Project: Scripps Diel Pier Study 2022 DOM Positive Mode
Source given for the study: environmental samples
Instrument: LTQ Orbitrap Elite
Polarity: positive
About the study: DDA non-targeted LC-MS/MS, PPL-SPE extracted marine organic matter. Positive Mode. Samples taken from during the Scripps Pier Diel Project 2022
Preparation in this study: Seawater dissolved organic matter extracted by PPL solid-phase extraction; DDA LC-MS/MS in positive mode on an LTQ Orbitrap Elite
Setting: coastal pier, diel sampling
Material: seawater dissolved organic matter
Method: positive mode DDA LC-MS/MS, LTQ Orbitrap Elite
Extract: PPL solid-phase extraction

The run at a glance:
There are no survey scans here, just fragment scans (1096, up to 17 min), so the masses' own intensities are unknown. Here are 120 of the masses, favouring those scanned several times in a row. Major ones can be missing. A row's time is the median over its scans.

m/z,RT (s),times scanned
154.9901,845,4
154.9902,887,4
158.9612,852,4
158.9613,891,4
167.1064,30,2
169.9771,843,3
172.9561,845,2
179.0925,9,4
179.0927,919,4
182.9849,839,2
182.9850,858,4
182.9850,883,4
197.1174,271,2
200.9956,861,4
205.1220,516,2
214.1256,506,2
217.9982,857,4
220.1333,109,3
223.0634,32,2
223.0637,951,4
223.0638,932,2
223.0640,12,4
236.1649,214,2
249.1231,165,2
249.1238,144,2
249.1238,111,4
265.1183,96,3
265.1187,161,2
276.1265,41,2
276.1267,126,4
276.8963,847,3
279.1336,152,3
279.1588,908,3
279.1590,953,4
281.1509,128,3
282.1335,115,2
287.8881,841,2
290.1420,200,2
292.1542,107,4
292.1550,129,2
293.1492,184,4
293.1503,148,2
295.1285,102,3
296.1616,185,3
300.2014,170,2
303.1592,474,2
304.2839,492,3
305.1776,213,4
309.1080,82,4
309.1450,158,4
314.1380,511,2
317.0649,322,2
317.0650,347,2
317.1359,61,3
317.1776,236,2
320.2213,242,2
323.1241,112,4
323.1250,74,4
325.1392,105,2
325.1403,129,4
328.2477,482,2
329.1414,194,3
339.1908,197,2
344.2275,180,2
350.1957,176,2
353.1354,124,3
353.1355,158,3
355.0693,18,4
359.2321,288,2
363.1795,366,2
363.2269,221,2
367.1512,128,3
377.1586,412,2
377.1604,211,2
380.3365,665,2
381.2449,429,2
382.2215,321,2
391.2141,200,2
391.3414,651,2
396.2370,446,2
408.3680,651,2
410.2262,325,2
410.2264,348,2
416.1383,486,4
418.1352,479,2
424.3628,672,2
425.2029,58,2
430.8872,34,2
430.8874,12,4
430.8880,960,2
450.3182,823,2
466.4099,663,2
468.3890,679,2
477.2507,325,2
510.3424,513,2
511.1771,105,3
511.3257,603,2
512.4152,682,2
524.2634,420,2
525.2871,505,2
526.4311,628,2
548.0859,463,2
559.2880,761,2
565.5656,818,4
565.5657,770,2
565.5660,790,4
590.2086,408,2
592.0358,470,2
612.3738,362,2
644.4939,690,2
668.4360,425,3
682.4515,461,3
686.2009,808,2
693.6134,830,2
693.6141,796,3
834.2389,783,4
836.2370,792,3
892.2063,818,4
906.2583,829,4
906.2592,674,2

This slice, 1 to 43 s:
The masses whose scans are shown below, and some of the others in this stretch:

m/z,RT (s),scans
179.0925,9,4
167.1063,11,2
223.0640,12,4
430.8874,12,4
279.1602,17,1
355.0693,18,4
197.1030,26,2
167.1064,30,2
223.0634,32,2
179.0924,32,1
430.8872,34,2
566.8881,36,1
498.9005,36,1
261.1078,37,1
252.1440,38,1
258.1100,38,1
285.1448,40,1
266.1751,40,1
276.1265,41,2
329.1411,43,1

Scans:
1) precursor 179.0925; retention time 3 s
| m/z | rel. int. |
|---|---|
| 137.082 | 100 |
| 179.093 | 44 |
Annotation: C8H11N4O+; most likely C8H10N4O as [M+H]+. No structure assigned. (p = 0.89).
Annotated peaks:
  137.082: C6H9N4+ loss of C2H2O
  179.093: C8H11N4O+ precursor

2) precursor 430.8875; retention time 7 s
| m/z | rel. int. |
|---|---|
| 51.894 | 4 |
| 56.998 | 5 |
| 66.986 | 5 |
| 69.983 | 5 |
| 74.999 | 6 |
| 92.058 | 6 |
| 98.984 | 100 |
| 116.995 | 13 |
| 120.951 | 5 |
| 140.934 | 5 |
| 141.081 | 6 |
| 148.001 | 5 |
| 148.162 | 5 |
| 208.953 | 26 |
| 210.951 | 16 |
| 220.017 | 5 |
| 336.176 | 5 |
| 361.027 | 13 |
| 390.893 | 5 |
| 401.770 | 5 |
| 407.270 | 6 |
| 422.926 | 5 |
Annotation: Likely inorganic or metal-containing ion. (p = 0.80)

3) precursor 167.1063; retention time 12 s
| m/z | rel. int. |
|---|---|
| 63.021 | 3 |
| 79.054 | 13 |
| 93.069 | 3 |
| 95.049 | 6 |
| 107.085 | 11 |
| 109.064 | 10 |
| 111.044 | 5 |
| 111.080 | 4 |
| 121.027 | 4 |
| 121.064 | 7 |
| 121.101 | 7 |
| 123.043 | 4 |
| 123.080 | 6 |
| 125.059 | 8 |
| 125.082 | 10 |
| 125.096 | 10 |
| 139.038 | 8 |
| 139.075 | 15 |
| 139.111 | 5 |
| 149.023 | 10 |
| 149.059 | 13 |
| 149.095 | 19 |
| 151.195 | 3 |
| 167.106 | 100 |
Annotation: C10H15O2+; most likely C10H14O2 as [M+H]+. No structure assigned. (p = 0.81).
Annotated peaks:
  79.054: C6H7+ loss of C4H8O2
  93.069: C7H9+ loss of C3H6O2
  95.049: C6H7O+ loss of C4H8O
  107.085: C8H11+ loss of C2H4O2
  109.064: C7H9O+ loss of C3H6O
  111.044: C6H7O2+ loss of C4H8
  111.080: C7H11O+ loss of C3H4O
  121.064: C8H9O+ loss of C2H6O
  121.101: C9H13+ loss of CH2O2
  123.043: C7H7O2+ loss of C3H8
  123.080: C8H11O+ loss of C2H4O
  125.059: C7H9O2+ loss of C3H6
  125.096: C8H13O+ loss of C2H2O
  139.075: C8H11O2+ loss of C2H4
  139.111: C9H15O+ loss of CO
  149.095: C10H13O+ loss of H2O
  167.106: C10H15O2+ precursor

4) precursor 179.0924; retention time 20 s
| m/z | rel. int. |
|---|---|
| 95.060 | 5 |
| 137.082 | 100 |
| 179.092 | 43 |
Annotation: The ion is C8H11N4O+. (p = 1.00).
Annotated peaks:
  95.060: C5H7N2+ loss of C3H4N2O
  137.082: C6H9N4+ loss of C2H2O
  179.092: C8H11N4O+ precursor

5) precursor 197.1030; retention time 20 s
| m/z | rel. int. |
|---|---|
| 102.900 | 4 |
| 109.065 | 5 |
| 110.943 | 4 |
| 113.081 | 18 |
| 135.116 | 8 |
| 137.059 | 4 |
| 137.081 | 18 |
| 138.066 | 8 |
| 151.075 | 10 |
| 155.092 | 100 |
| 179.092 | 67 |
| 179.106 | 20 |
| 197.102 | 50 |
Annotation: C8H13N4O2+; most likely C8H12N4O2 as [M+H]+. No structure assigned. (p = 0.92).
Annotated peaks:
  113.081: C4H9N4+ loss of C4H4O2
  137.081: C6H9N4+ loss of C2H4O2
  138.066: C6H8N3O+ loss of C2H5NO
  155.092: C6H11N4O+ loss of C2H2O
  179.092: C8H11N4O+ loss of H2O
  197.102: C8H13N4O2+ precursor

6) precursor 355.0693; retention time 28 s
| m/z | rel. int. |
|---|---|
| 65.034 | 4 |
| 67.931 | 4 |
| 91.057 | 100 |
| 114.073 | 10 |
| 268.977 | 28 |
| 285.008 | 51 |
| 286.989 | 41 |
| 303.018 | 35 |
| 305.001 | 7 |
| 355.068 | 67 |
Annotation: Likely inorganic or metal-containing ion. A better scan would help confirm this. (p = 0.78)

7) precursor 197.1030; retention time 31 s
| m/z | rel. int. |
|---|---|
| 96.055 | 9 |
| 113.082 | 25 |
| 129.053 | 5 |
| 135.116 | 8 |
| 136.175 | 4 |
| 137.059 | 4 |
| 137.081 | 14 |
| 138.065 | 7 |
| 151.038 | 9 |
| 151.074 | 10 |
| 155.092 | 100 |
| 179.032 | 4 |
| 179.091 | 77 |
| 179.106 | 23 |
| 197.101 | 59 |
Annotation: C8H13N4O2+; most likely C8H12N4O2 as [M+H]+. No structure assigned. (p = 0.93).
Annotated peaks:
  96.055: C4H6N3+
  113.082: C4H9N4+ loss of C4H4O2
  137.081: C6H9N4+ loss of C2H4O2
  138.065: C6H8N3O+ loss of C2H5NO
  151.074: C7H9N3O+•
  155.092: C6H11N4O+ loss of C2H2O
  179.091: C8H11N4O+ loss of H2O
  197.101: C8H13N4O2+ precursor

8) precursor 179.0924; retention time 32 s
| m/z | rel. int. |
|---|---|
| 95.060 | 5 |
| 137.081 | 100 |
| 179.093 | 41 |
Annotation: The ion is C8H11N4O+. (p = 1.00).
Annotated peaks:
  95.060: C5H7N2+ loss of C3H4N2O
  137.081: C6H9N4+ loss of C2H2O
  179.093: C8H11N4O+ precursor

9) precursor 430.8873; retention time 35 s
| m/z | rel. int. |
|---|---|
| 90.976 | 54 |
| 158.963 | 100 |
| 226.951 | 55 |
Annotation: Reads as salt cluster ion (C3H6O11S2F3Na4+). (p = 0.92)

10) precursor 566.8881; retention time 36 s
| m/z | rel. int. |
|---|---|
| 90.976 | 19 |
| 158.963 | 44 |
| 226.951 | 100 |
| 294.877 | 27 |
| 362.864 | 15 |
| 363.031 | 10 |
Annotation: Likely salt cluster ion. (p = 0.80)

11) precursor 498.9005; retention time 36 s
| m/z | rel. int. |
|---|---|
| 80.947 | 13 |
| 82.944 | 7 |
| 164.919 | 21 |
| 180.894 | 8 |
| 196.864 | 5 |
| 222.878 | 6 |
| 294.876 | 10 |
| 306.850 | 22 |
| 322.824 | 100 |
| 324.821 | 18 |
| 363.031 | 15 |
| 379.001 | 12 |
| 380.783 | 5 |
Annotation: Likely salt cluster ion. (p = 0.80)

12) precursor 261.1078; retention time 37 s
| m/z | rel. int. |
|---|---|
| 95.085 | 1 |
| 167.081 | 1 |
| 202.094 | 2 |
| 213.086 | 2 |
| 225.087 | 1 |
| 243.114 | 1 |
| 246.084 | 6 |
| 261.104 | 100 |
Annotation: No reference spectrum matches. No confident formula. Mass differences fit 2 H2O to 225.087. Fragments with one fitting formula: 167.081 C8H11N2O2+, 95.085 C7H11+.

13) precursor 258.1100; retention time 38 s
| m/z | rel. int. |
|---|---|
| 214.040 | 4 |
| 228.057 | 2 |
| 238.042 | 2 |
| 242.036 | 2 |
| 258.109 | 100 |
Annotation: Best ion formula, uncertain: C8H21NO6P+. A better scan would help confirm this.

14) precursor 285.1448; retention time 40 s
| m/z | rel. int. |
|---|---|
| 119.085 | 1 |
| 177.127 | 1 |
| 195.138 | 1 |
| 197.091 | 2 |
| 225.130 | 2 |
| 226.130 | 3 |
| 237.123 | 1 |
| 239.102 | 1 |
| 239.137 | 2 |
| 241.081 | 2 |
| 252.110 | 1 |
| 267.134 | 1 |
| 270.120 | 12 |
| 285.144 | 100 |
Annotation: [M+H]+ of C13H20N2O5; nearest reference CCC=NC1=C(OC)C(=NCC(=O)O)CC(O)(CO)C1, or a close isomer. Could also be Palythene (CC=CNC1=C(OC)C(=NCC(=O)O)CC(O)(CO)C1).
Annotated peaks:
  197.091: C9H13N2O3+ loss of C4H8O2
  226.130: C11H18N2O3+•
  239.102: C11H15N2O4+ loss of C2H6O
  241.081: C10H13N2O5+ loss of C3H8
  270.120: C12H18N2O5+•
  285.144: C13H21N2O5+ precursor

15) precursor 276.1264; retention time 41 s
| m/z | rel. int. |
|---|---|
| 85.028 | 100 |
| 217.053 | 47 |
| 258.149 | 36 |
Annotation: Best ion formula, uncertain: C12H22NO4S+. A better scan would help confirm this. (p = 0.87).
Annotated peaks:
  85.028: C4H5O2+

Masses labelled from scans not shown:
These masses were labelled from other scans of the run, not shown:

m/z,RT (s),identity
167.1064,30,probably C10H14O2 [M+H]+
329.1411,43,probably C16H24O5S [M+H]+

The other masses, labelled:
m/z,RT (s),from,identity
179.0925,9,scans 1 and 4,probably C8H10N4O [M+H]+
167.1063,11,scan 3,probably C10H14O2 [M+H]+
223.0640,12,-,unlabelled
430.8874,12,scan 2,probably an inorganic or metal-containing ion
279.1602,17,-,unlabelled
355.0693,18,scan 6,probably an inorganic or metal-containing ion
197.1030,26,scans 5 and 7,probably C8H12N4O2 [M+H]+
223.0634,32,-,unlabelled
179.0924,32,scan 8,C8H11N4O+
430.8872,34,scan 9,probably a salt cluster ion
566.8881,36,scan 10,probably a salt cluster ion
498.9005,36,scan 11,probably a salt cluster ion
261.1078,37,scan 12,unlabelled
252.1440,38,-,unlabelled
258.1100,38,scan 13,tentatively C8H21NO6P+
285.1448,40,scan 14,"tentatively CCC=NC1=C(OC)C(=NCC(=O)O)CC(O)(CO)C1 or an isomer, C13H20N2O5 [M+H]+"
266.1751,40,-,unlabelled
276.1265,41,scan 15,tentatively C12H22NO4S+